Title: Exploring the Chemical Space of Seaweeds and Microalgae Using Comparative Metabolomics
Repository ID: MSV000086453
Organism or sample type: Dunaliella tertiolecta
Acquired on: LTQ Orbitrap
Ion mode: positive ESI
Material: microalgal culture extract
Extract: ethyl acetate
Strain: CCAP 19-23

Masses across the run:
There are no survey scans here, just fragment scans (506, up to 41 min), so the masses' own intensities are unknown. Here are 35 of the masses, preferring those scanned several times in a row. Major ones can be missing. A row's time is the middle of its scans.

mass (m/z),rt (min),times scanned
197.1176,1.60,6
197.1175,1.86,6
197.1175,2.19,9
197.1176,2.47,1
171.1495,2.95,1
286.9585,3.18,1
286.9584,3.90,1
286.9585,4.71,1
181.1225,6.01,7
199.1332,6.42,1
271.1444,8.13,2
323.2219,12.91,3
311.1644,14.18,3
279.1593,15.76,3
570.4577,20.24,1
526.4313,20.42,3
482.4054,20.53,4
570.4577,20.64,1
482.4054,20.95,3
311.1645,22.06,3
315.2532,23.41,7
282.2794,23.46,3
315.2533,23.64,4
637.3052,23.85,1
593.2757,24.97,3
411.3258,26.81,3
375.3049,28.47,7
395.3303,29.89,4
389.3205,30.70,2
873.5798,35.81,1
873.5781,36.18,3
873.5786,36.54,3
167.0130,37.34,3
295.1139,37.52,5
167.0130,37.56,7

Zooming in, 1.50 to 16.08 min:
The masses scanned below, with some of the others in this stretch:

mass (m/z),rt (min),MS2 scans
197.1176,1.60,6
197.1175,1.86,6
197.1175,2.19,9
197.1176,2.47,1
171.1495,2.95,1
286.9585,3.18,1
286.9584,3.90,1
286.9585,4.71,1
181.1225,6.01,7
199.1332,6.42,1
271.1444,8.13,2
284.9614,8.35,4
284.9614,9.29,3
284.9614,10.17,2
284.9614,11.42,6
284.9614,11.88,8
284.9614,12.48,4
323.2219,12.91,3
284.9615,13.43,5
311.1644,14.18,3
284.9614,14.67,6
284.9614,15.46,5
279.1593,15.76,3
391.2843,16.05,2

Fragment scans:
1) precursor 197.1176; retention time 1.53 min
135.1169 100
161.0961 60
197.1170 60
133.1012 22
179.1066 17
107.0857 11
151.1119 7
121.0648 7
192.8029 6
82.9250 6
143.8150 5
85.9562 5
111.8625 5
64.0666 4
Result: [M+H]+ of C11H16O3. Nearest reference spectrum Loliolide, CC1(C)CC(O)CC2(C)OC(=O)C=C12; the fit is partial, so an isomer is as likely. Compound class: Benzofurans.
Annotated peaks:
  107.0857: C8H11+ (C3H6O3 lost)
  121.0648: C8H9O+ (C3H8O2 lost)
  133.1012: C10H13+ (CH2O2 + H2O lost)
  135.1169: C10H15+ (CH2O3 lost)
  151.1119: C10H15O+ (CH2O2 lost)
  161.0961: C11H13O+ (2 H2O lost)
  179.1066: C11H15O2+ (H2O lost)
  197.1170: precursor

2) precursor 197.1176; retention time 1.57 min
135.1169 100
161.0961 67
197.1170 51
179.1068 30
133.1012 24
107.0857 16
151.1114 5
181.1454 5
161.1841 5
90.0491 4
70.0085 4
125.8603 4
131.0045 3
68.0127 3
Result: C11H16O3, [M+H]+: Loliolide or an isomer (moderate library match). C1(O)CC(C)(C)C2=CC(=O)OC2(C)C1. (Benzofurans).
Annotated peaks:
  107.0857: C8H11+ (C3H6O3 lost)
  133.1012: C10H13+ (CH2O2 + H2O lost)
  135.1169: C10H15+ (CH2O3 lost)
  151.1114: C10H15O+ (CH2O2 lost)
  161.0961: C11H13O+ (2 H2O lost)
  179.1068: C11H15O2+ (H2O lost)
  197.1170: precursor

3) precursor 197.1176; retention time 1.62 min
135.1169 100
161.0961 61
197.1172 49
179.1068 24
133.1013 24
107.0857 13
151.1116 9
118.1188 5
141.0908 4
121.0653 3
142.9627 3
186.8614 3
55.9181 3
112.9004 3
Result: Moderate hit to Loliolide, CC1(C)CC(O)CC2(C)OC(=O)C=C12; C11H16O3 as [M+H]+. The formula is firmer than the structure. Belongs to Organoheterocyclic compounds / Benzofurans.
Annotated peaks:
  107.0857: C8H11+ (C3H6O3 lost)
  121.0653: C8H9O+ (C3H8O2 lost)
  133.1013: C10H13+ (CH2O2 + H2O lost)
  135.1169: C10H15+ (CH2O3 lost)
  151.1116: C10H15O+ (CH2O2 lost)
  161.0961: C11H13O+ (2 H2O lost)
  179.1068: C11H15O2+ (H2O lost)
  197.1172: precursor

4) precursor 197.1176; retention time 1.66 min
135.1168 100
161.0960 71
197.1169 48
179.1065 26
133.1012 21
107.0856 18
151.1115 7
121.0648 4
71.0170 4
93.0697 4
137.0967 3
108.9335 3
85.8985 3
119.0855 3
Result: [M+H]+ of C11H16O3. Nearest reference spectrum Loliolide, CC1(C)CC(O)CC2(C)OC(=O)C=C12; the fit is partial, so an isomer is as likely. (Benzofurans).
Annotated peaks:
  93.0697: C7H9+ (C4H8O3 lost)
  107.0856: C8H11+ (C3H6O3 lost)
  119.0855: C9H11+ (C2H6O3 lost)
  121.0648: C8H9O+ (C3H8O2 lost)
  133.1012: C10H13+ (CH2O2 + H2O lost)
  135.1168: C10H15+ (CH2O3 lost)
  137.0967: C9H13O+ (C2H4O2 lost)
  151.1115: C10H15O+ (CH2O2 lost)
  161.0960: C11H13O+ (2 H2O lost)
  179.1065: C11H15O2+ (H2O lost)
  197.1169: precursor

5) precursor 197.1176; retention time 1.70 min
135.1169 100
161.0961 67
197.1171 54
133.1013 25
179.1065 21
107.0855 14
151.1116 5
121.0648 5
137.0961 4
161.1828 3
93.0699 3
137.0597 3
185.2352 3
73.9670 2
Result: C11H16O3, [M+H]+: Loliolide or an isomer (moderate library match). CC1(C)CC(O)CC2(C)OC(=O)C=C12. Belongs to Organoheterocyclic compounds > Benzofurans.
Annotated peaks:
  93.0699: C7H9+ (C4H8O3 lost)
  107.0855: C8H11+ (C3H6O3 lost)
  121.0648: C8H9O+ (C3H8O2 lost)
  133.1013: C10H13+ (CH2O2 + H2O lost)
  135.1169: C10H15+ (CH2O3 lost)
  137.0597: C8H9O2+ (C3H8O lost)
  137.0961: C9H13O+ (C2H4O2 lost)
  151.1116: C10H15O+ (CH2O2 lost)
  161.0961: C11H13O+ (2 H2O lost)
  179.1065: C11H15O2+ (H2O lost)
  197.1171: precursor

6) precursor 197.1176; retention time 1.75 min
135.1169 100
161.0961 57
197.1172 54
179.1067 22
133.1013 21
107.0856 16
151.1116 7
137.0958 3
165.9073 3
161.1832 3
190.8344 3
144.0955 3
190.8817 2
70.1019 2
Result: Tentative: Loliolide (C11H16O3, [M+H]+), O1C(=O)C=C2C(C)(C)CC(O)CC12C, or a close isomer. (Organoheterocyclic compounds / Benzofurans).
Annotated peaks:
  107.0856: C8H11+ (C3H6O3 lost)
  133.1013: C10H13+ (CH2O2 + H2O lost)
  135.1169: C10H15+ (CH2O3 lost)
  137.0958: C9H13O+ (C2H4O2 lost)
  151.1116: C10H15O+ (CH2O2 lost)
  161.0961: C11H13O+ (2 H2O lost)
  179.1067: C11H15O2+ (H2O lost)
  197.1172: precursor

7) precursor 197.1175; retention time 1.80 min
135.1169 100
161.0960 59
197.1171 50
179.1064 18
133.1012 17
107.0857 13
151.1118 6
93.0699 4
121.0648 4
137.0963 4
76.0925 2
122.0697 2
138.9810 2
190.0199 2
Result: Formula C11H16O3, ion [M+H]+. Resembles Loliolide (CC1(C)CC(O)CC2(C)OC(=O)C=C12) but not peak for peak; possibly an isomer. (Organoheterocyclic compounds > Benzofurans).
Annotated peaks:
  93.0699: C7H9+ (C4H8O3 lost)
  107.0857: C8H11+ (C3H6O3 lost)
  121.0648: C8H9O+ (C3H8O2 lost)
  133.1012: C10H13+ (CH2O2 + H2O lost)
  135.1169: C10H15+ (CH2O3 lost)
  137.0963: C9H13O+ (C2H4O2 lost)
  151.1118: C10H15O+ (CH2O2 lost)
  161.0960: C11H13O+ (2 H2O lost)
  179.1064: C11H15O2+ (H2O lost)
  197.1171: precursor

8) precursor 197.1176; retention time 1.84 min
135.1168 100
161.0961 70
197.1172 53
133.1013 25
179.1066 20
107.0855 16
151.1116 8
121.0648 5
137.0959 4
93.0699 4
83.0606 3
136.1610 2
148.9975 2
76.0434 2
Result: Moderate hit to Loliolide, CC1(C)CC(O)CC2(C)OC(=O)C=C12; C11H16O3 as [M+H]+. The formula is firmer than the structure. Class: Organoheterocyclic compounds > Benzofurans.
Annotated peaks:
  93.0699: C7H9+ (C4H8O3 lost)
  107.0855: C8H11+ (C3H6O3 lost)
  121.0648: C8H9O+ (C3H8O2 lost)
  133.1013: C10H13+ (CH2O2 + H2O lost)
  135.1168: C10H15+ (CH2O3 lost)
  137.0959: C9H13O+ (C2H4O2 lost)
  151.1116: C10H15O+ (CH2O2 lost)
  161.0961: C11H13O+ (2 H2O lost)
  179.1066: C11H15O2+ (H2O lost)
  197.1172: precursor

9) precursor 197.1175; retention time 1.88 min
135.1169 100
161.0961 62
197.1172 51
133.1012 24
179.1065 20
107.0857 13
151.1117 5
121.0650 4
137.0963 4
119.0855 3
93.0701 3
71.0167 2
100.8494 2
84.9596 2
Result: Tentative: Loliolide (C11H16O3, [M+H]+), CC1(C)CC(O)CC2(C)OC(=O)C=C12, or a close isomer. (Organoheterocyclic compounds / Benzofurans).
Annotated peaks:
  93.0701: C7H9+ (C4H8O3 lost)
  107.0857: C8H11+ (C3H6O3 lost)
  119.0855: C9H11+ (C2H6O3 lost)
  121.0650: C8H9O+ (C3H8O2 lost)
  133.1012: C10H13+ (CH2O2 + H2O lost)
  135.1169: C10H15+ (CH2O3 lost)
  137.0963: C9H13O+ (C2H4O2 lost)
  151.1117: C10H15O+ (CH2O2 lost)
  161.0961: C11H13O+ (2 H2O lost)
  179.1065: C11H15O2+ (H2O lost)
  197.1172: precursor

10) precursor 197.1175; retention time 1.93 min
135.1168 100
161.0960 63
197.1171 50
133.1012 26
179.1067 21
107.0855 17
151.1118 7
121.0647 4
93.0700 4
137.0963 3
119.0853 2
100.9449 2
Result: Formula C11H16O3, ion [M+H]+. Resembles Loliolide (C1=C2C(C)(C)CC(O)CC2(C)OC1=O) but not peak for peak; possibly an isomer. (Benzofurans).
Annotated peaks:
  93.0700: C7H9+ (C4H8O3 lost)
  107.0855: C8H11+ (C3H6O3 lost)
  119.0853: C9H11+ (C2H6O3 lost)
  121.0647: C8H9O+ (C3H8O2 lost)
  133.1012: C10H13+ (CH2O2 + H2O lost)
  135.1168: C10H15+ (CH2O3 lost)
  137.0963: C9H13O+ (C2H4O2 lost)
  151.1118: C10H15O+ (CH2O2 lost)
  161.0960: C11H13O+ (2 H2O lost)
  179.1067: C11H15O2+ (H2O lost)
  197.1171: precursor

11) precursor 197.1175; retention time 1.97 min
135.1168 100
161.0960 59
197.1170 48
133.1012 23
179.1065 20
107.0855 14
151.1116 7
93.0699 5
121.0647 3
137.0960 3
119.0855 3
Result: Level 3: C11H16O3 | [M+H]+ | Loliolide or isomer | CC1(C)CC(O)CC2(C)OC(=O)C=C12. Compound class: Benzofurans.
Annotated peaks:
  93.0699: C7H9+ (C4H8O3 lost)
  107.0855: C8H11+ (C3H6O3 lost)
  119.0855: C9H11+ (C2H6O3 lost)
  121.0647: C8H9O+ (C3H8O2 lost)
  133.1012: C10H13+ (CH2O2 + H2O lost)
  135.1168: C10H15+ (CH2O3 lost)
  137.0960: C9H13O+ (C2H4O2 lost)
  151.1116: C10H15O+ (CH2O2 lost)
  161.0960: C11H13O+ (2 H2O lost)
  179.1065: C11H15O2+ (H2O lost)
  197.1170: precursor

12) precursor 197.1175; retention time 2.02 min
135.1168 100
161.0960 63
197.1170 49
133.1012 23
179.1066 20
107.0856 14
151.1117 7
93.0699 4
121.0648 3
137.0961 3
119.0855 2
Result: [M+H]+ of Loliolide (C11H16O3); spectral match. CC1(C)CC(O)CC2(C)OC(=O)C=C12. Belongs to Organoheterocyclic compounds / Benzofurans.
Annotated peaks:
  93.0699: C7H9+ (C4H8O3 lost)
  107.0856: C8H11+ (C3H6O3 lost)
  119.0855: C9H11+ (C2H6O3 lost)
  121.0648: C8H9O+ (C3H8O2 lost)
  133.1012: C10H13+ (CH2O2 + H2O lost)
  135.1168: C10H15+ (CH2O3 lost)
  137.0961: C9H13O+ (C2H4O2 lost)
  151.1117: C10H15O+ (CH2O2 lost)
  161.0960: C11H13O+ (2 H2O lost)
  179.1066: C11H15O2+ (H2O lost)
  197.1170: precursor

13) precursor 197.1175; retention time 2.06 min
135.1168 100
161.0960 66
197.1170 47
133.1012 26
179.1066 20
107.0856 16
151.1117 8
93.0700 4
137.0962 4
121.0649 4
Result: C11H16O3, seen as [M+H]+. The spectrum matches Loliolide, CC1(C)CC(O)CC2(C)OC(=O)C=C12 (MSI level 2). Compound class: Benzofurans.
Annotated peaks:
  93.0700: C7H9+ (C4H8O3 lost)
  107.0856: C8H11+ (C3H6O3 lost)
  121.0649: C8H9O+ (C3H8O2 lost)
  133.1012: C10H13+ (CH2O2 + H2O lost)
  135.1168: C10H15+ (CH2O3 lost)
  137.0962: C9H13O+ (C2H4O2 lost)
  151.1117: C10H15O+ (CH2O2 lost)
  161.0960: C11H13O+ (2 H2O lost)
  179.1066: C11H15O2+ (H2O lost)
  197.1170: precursor

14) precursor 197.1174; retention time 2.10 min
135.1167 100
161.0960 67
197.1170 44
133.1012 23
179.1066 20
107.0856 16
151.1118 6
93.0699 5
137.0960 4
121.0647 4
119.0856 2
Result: Level 2: Loliolide | C11H16O3 | [M+H]+ | C1(=O)C=C2C(C)(C)CC(O)CC2(C)O1. Belongs to Organoheterocyclic compounds / Benzofurans.
Annotated peaks:
  93.0699: C7H9+ (C4H8O3 lost)
  107.0856: C8H11+ (C3H6O3 lost)
  119.0856: C9H11+ (C2H6O3 lost)
  121.0647: C8H9O+ (C3H8O2 lost)
  133.1012: C10H13+ (CH2O2 + H2O lost)
  135.1167: C10H15+ (CH2O3 lost)
  137.0960: C9H13O+ (C2H4O2 lost)
  151.1118: C10H15O+ (CH2O2 lost)
  161.0960: C11H13O+ (2 H2O lost)
  179.1066: C11H15O2+ (H2O lost)
  197.1170: precursor

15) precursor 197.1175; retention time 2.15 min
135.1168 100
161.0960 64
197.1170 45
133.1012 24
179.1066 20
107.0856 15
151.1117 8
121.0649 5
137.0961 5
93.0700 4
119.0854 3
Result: [M+H]+, C11H16O3, CC1(C)CC(O)CC2(C)OC(=O)C=C12, Loliolide [level 2]. Belongs to Organoheterocyclic compounds / Benzofurans.
Annotated peaks:
  93.0700: C7H9+ (C4H8O3 lost)
  107.0856: C8H11+ (C3H6O3 lost)
  119.0854: C9H11+ (C2H6O3 lost)
  121.0649: C8H9O+ (C3H8O2 lost)
  133.1012: C10H13+ (CH2O2 + H2O lost)
  135.1168: C10H15+ (CH2O3 lost)
  137.0961: C9H13O+ (C2H4O2 lost)
  151.1117: C10H15O+ (CH2O2 lost)
  161.0960: C11H13O+ (2 H2O lost)
  179.1066: C11H15O2+ (H2O lost)
  197.1170: precursor

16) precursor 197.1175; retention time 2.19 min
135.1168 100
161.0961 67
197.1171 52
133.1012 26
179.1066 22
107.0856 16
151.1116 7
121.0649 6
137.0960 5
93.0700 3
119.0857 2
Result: Level 2: Loliolide | C11H16O3 | [M+H]+ | CC1(C)CC(O)CC2(C)OC(=O)C=C12. Class: Organoheterocyclic compounds > Benzofurans.
Annotated peaks:
  93.0700: C7H9+ (C4H8O3 lost)
  107.0856: C8H11+ (C3H6O3 lost)
  119.0857: C9H11+ (C2H6O3 lost)
  121.0649: C8H9O+ (C3H8O2 lost)
  133.1012: C10H13+ (CH2O2 + H2O lost)
  135.1168: C10H15+ (CH2O3 lost)
  137.0960: C9H13O+ (C2H4O2 lost)
  151.1116: C10H15O+ (CH2O2 lost)
  161.0961: C11H13O+ (2 H2O lost)
  179.1066: C11H15O2+ (H2O lost)
  197.1171: precursor

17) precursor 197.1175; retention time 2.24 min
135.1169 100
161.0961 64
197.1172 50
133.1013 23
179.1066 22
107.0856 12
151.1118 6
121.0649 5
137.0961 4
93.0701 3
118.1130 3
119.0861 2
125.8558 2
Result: Formula C11H16O3, ion [M+H]+. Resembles Loliolide (CC1(C)CC(O)CC2(C)OC(=O)C=C12) but not peak for peak; possibly an isomer. Class: Benzofurans.
Annotated peaks:
  93.0701: C7H9+ (C4H8O3 lost)
  107.0856: C8H11+ (C3H6O3 lost)
  119.0861: C9H11+ (C2H6O3 lost)
  121.0649: C8H9O+ (C3H8O2 lost)
  133.1013: C10H13+ (CH2O2 + H2O lost)
  135.1169: C10H15+ (CH2O3 lost)
  137.0961: C9H13O+ (C2H4O2 lost)
  151.1118: C10H15O+ (CH2O2 lost)
  161.0961: C11H13O+ (2 H2O lost)
  179.1066: C11H15O2+ (H2O lost)
  197.1172: precursor

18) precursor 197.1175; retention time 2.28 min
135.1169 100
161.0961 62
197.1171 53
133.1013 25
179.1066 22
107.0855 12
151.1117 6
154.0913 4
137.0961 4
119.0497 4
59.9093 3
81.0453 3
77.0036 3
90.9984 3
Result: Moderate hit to Loliolide, CC1(C)CC(O)CC2(C)OC(=O)C=C12; C11H16O3 as [M+H]+. The formula is firmer than the structure. Belongs to Organoheterocyclic compounds / Benzofurans.
Annotated peaks:
  107.0855: C8H11+ (C3H6O3 lost)
  119.0497: C8H7O+
  133.1013: C10H13+ (CH2O2 + H2O lost)
  135.1169: C10H15+ (CH2O3 lost)
  137.0961: C9H13O+ (C2H4O2 lost)
  151.1117: C10H15O+ (CH2O2 lost)
  161.0961: C11H13O+ (2 H2O lost)
  179.1066: C11H15O2+ (H2O lost)
  197.1171: precursor

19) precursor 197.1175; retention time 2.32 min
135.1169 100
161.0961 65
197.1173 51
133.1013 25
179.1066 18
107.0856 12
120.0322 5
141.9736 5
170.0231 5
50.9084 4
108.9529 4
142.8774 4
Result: Ion formula C11H17O3+; adduct and structure open. Confidence 0.99.
Annotated peaks:
  107.0856: C8H11+ (C3H6O3 lost)
  133.1013: C10H13+ (CH2O2 + H2O lost)
  135.1169: C10H15+ (CH2O3 lost)
  161.0961: C11H13O+ (2 H2O lost)
  179.1066: C11H15O2+ (H2O lost)
  197.1173: precursor

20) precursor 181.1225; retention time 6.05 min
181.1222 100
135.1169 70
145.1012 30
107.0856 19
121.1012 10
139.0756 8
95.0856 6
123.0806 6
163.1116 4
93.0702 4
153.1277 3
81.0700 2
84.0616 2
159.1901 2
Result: Tentative: Dihydroactinidiolide (C11H16O2, [M+H]+), CC1(C)CCCC2(C)OC(=O)C=C12, or a close isomer. (Benzofurans).
Annotated peaks:
  81.0700: C6H9+ (C5H8O2 lost)
  93.0702: C7H9+ (C4H8O2 lost)
  95.0856: C7H11+ (C4H6O2 lost)
  107.0856: C8H11+ (C3H6O2 lost)
  121.1012: C9H13+ (C2H4O2 lost)
  123.0806: C8H11O+ (C3H6O lost)
  135.1169: C10H15+ (CH2O2 lost)
  139.0756: C8H11O2+ (C3H6 lost)
  145.1012: C11H13+ (2 H2O lost)
  153.1277: C10H17O+ (CO lost)
  163.1116: C11H15O+ (H2O lost)
  181.1222: precursor

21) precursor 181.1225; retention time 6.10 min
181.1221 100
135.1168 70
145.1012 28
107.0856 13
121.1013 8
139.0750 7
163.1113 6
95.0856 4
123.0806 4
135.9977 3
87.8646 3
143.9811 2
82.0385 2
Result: [M+H]+ of C11H16O2. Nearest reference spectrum Dihydroactinidiolide, C12=CC(=O)OC1(C)CCCC2(C)C; the fit is partial, so an isomer is as likely. Class: Organoheterocyclic compounds > Benzofurans.
Annotated peaks:
  95.0856: C7H11+ (C4H6O2 lost)
  107.0856: C8H11+ (C3H6O2 lost)
  121.1013: C9H13+ (C2H4O2 lost)
  123.0806: C8H11O+ (C3H6O lost)
  135.1168: C10H15+ (CH2O2 lost)
  139.0750: C8H11O2+ (C3H6 lost)
  145.1012: C11H13+ (2 H2O lost)
  163.1113: C11H15O+ (H2O lost)
  181.1221: precursor

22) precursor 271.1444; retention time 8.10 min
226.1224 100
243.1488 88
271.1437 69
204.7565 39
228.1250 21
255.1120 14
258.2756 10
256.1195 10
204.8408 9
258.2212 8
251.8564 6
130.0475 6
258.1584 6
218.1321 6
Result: Ion formula C16H19N2O2+; adduct and structure open. A better scan would help confirm this. Confidence 0.97.
Annotated peaks:
  226.1224: C15H16NO+ (CH3NO lost)
  243.1488: C15H19N2O+ (CO lost)
  255.1120: C15H15N2O2+ (CH4 lost)
  271.1437: precursor

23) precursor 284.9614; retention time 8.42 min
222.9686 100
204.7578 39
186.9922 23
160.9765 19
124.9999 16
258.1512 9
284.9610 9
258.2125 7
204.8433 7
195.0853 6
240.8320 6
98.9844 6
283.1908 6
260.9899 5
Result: Likely Tris(2-chloroethyl) phosphate, O=P(OCCCl)(OCCCl)OCCCl (C6H12Cl3O4P, [M+H]+). Confidence 0.89. Likely class: Organic phosphoric acids and derivatives. A better scan would help confirm this.
Candidates for C6H12Cl3O4P [M+H]+, with the chance of each:
  89% Tris(2-chloroethyl) phosphate, O=P(OCCCl)(OCCCl)OCCCl
  11% none of these

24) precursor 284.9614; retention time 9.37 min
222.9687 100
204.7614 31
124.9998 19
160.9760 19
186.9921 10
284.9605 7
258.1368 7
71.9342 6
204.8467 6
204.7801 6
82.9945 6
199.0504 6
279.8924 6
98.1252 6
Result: Likely Tris(2-chloroethyl) phosphate, O=P(OCCCl)(OCCCl)OCCCl (C6H12Cl3O4P, [M+H]+). Confidence 0.87. Likely class: Organic phosphoric acids and derivatives. A better scan would help confirm this.
Candidates for C6H12Cl3O4P [M+H]+, with the chance of each:
  87% Tris(2-chloroethyl) phosphate, O=P(OCCCl)(OCCCl)OCCCl
  13% none of these

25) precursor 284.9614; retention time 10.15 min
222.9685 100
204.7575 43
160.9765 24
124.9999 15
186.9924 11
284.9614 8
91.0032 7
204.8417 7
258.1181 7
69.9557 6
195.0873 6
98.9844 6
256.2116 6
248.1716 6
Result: Likely Tris(2-chloroethyl) phosphate, O=P(OCCCl)(OCCCl)OCCCl (C6H12Cl3O4P, [M+H]+). Confidence 0.85. Likely class: Organic phosphoric acids and derivatives. A better scan would help confirm this.
Candidates for C6H12Cl3O4P [M+H]+, with the chance of each:
  85% Tris(2-chloroethyl) phosphate, O=P(OCCCl)(OCCCl)OCCCl
  15% none of these

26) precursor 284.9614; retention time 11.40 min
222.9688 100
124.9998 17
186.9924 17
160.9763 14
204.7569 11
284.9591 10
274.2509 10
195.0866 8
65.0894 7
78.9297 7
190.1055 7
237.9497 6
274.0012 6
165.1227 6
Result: Likely Tris(2-chloroethyl) phosphate, O=P(OCCCl)(OCCCl)OCCCl (C6H12Cl3O4P, [M+H]+). Confidence 0.89. Likely class: Organic phosphoric acids and derivatives. A better scan would help confirm this.
Candidates for C6H12Cl3O4P [M+H]+, with the chance of each:
  89% Tris(2-chloroethyl) phosphate, O=P(OCCCl)(OCCCl)OCCCl
  11% none of these

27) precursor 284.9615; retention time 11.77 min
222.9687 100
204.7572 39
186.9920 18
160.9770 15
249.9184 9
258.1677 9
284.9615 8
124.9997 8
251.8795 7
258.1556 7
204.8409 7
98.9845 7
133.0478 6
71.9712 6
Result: Likely Tris(2-chloroethyl) phosphate, O=P(OCCCl)(OCCCl)OCCCl (C6H12Cl3O4P, [M+H]+). Confidence 0.89. Likely class: Organic phosphoric acids and derivatives. A better scan would help confirm this.
Candidates for C6H12Cl3O4P [M+H]+, with the chance of each:
  89% Tris(2-chloroethyl) phosphate, O=P(OCCCl)(OCCCl)OCCCl
  11% none of these

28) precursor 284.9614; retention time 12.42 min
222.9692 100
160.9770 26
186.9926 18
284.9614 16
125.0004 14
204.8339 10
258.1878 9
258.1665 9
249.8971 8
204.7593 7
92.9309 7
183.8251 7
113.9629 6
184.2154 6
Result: Ion formula C6H13Cl3O4P+; adduct and structure open. A better scan would help confirm this.

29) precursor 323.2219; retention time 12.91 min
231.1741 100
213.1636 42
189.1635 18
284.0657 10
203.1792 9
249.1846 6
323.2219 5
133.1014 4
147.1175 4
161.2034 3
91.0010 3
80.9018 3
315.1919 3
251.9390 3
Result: Ion formula C19H31O4+; adduct and structure open. Confidence 1.00.
Annotated peaks:
  133.1014: C10H13+ (C9H18O4 lost)
  147.1175: C11H15+ (C8H16O4 lost)
  189.1635: C14H21+ (C5H10O4 lost)
  203.1792: C15H23+ (C4H8O4 lost)
  213.1636: C16H21+
  231.1741: C16H23O+ (C3H8O3 lost)
  249.1846: C16H25O2+ (C3H6O2 lost)
  323.2219: precursor

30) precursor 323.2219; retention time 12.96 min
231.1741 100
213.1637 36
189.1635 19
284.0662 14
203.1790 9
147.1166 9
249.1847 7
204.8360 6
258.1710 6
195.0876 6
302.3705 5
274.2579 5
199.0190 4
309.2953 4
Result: Ion formula C19H31O4+; adduct and structure open. Confidence 1.00.
Annotated peaks:
  147.1166: C11H15+ (C8H16O4 lost)
  189.1635: C14H21+ (C5H10O4 lost)
  203.1790: C15H23+ (C4H8O4 lost)
  213.1637: C16H21+
  231.1741: C16H23O+ (C3H8O3 lost)
  249.1847: C16H25O2+ (C3H6O2 lost)

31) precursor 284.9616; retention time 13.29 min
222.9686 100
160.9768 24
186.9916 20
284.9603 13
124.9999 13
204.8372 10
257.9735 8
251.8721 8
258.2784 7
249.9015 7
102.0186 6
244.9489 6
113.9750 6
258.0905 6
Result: Likely Tris(2-chloroethyl) phosphate, O=P(OCCCl)(OCCCl)OCCCl (C6H12Cl3O4P, [M+H]+). A better scan would help confirm this. Confidence 0.84.
Candidates for C6H12Cl3O4P [M+H]+, with the chance of each:
  84% Tris(2-chloroethyl) phosphate, O=P(OCCCl)(OCCCl)OCCCl
  16% none of these

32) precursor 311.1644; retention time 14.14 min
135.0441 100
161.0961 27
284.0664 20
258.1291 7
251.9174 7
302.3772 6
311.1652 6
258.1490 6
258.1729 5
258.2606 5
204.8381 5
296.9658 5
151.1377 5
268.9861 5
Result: [M+H]+ of C20H22O3; a weak lead is Avobenzone, COc1ccc(C(=O)CC(=O)c2ccc(C(C)(C)C)cc2)cc1 or something close to it. Confidence 0.60. Likely class: Linear 1,3-diarylpropanoids. A better scan would help confirm this.
Candidates for C20H22O3 [M+H]+, with the chance of each:
  39% Avobenzone, COc1ccc(C(=O)CC(=O)c2ccc(C(C)(C)C)cc2)cc1
  61% none of these
Annotated peaks:
  135.0441: C8H7O2+ (C12H16O lost)
  161.0961: C11H13O+ (C9H10O2 lost)
  311.1652: precursor

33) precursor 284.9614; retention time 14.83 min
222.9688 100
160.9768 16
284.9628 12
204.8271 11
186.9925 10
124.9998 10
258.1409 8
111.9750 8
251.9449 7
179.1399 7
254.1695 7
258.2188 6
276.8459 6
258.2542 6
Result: Likely Tris(2-chloroethyl) phosphate, O=P(OCCCl)(OCCCl)OCCCl (C6H12Cl3O4P, [M+H]+). Confidence 0.85. Likely class: Organic phosphoric acids and derivatives. A better scan would help confirm this.
Candidates for C6H12Cl3O4P [M+H]+, with the chance of each:
  85% Tris(2-chloroethyl) phosphate, O=P(OCCCl)(OCCCl)OCCCl
  15% none of these

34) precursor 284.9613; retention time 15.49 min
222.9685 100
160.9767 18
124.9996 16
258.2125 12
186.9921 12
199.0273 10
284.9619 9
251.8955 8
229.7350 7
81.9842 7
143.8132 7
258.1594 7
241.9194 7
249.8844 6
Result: Likely Tris(2-chloroethyl) phosphate, O=P(OCCCl)(OCCCl)OCCCl (C6H12Cl3O4P, [M+H]+). A better scan would help confirm this. Confidence 0.84.
Candidates for C6H12Cl3O4P [M+H]+, with the chance of each:
  84% Tris(2-chloroethyl) phosphate, O=P(OCCCl)(OCCCl)OCCCl
  16% none of these

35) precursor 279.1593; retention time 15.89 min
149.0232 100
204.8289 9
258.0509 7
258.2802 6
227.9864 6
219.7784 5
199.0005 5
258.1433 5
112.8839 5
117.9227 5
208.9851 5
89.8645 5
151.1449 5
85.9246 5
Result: Ion C16H23O4+, likely [M+H]+ of C16H22O4; structure open. Confidence 0.84. Likely class: Benzene and substituted derivatives.
Candidates for C16H22O4 [M+H]+, with the chance of each:
  4% Octyl hydrogen phthalate, CCCCCCCCOC(=O)c1ccccc1C(=O)O
  4% Diisobutyl phthalate, CC(C)COC(=O)c1ccccc1C(=O)OCC(C)C
  3% Dibutyl phthalate, CCCCOC(=O)c1ccccc1C(=O)OCCCC
  89% none of these
Annotated peaks:
  149.0232: C8H5O3+ (C8H18O lost)

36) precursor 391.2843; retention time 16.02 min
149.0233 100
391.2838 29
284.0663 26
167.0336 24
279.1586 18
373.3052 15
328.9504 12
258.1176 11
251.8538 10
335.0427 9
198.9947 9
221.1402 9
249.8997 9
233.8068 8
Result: Ion C24H39O4+, likely [M+H]+ of C24H38O4; structure open. Confidence 0.87. Likely class: Benzene and substituted derivatives.
Annotated peaks:
  149.0233: C8H5O3+
  167.0336: C8H7O4+
  279.1586: C16H23O4+ (C8H16 lost)
  391.2838: precursor

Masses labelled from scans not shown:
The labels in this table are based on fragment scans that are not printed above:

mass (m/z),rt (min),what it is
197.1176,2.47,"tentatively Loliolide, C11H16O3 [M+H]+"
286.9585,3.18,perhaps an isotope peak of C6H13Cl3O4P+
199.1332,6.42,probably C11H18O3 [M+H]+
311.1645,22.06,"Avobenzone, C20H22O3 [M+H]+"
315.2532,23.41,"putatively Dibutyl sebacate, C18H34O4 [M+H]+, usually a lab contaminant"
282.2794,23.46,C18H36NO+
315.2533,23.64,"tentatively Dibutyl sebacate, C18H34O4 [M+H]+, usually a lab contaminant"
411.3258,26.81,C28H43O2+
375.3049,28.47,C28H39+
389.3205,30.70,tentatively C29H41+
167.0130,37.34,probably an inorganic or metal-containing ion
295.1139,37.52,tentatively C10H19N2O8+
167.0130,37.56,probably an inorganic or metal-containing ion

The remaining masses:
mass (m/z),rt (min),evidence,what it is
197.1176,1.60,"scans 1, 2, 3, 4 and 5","tentatively Loliolide or an isomer, C11H16O3 [M+H]+"
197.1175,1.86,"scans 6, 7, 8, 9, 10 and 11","tentatively Loliolide or an isomer, C11H16O3 [M+H]+"
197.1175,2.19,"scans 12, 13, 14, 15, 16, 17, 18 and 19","putatively Loliolide, C11H16O3 [M+H]+"
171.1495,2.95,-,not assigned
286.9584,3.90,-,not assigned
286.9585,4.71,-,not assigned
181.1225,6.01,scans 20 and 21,"tentatively Dihydroactinidiolide or an isomer, C11H16O2 [M+H]+"
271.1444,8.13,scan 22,probably C16H19N2O2+
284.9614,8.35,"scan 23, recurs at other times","likely Tris(2-chloroethyl) phosphate, C6H12Cl3O4P [M+H]+, usually a lab contaminant (perhaps background, or a peak's tail)"
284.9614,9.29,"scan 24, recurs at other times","likely Tris(2-chloroethyl) phosphate, C6H12Cl3O4P [M+H]+, usually a lab contaminant (perhaps background, or a peak's tail)"
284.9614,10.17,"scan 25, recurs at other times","likely Tris(2-chloroethyl) phosphate, C6H12Cl3O4P [M+H]+, usually a lab contaminant (perhaps background, or a peak's tail)"
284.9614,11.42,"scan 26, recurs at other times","likely Tris(2-chloroethyl) phosphate, C6H12Cl3O4P [M+H]+, usually a lab contaminant (perhaps background, or a peak's tail)"
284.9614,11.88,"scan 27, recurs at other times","likely Tris(2-chloroethyl) phosphate, C6H12Cl3O4P [M+H]+, usually a lab contaminant (perhaps background, or a peak's tail)"
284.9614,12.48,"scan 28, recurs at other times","probably C6H13Cl3O4P+ (perhaps background, or a peak's tail)"
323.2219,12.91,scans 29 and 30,C19H31O4+
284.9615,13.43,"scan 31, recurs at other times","likely Tris(2-chloroethyl) phosphate, C6H12Cl3O4P [M+H]+, usually a lab contaminant (perhaps background, or a peak's tail)"
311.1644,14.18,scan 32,"tentatively Avobenzone or an isomer, C20H22O3 [M+H]+"
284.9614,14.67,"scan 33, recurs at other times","likely Tris(2-chloroethyl) phosphate, C6H12Cl3O4P [M+H]+, usually a lab contaminant (perhaps background, or a peak's tail)"
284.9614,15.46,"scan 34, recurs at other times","likely Tris(2-chloroethyl) phosphate, C6H12Cl3O4P [M+H]+, usually a lab contaminant (perhaps background, or a peak's tail)"
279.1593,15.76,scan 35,probably C16H22O4 [M+H]+
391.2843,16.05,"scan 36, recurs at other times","probably C24H38O4 [M+H]+ (perhaps background, or a peak's tail)"
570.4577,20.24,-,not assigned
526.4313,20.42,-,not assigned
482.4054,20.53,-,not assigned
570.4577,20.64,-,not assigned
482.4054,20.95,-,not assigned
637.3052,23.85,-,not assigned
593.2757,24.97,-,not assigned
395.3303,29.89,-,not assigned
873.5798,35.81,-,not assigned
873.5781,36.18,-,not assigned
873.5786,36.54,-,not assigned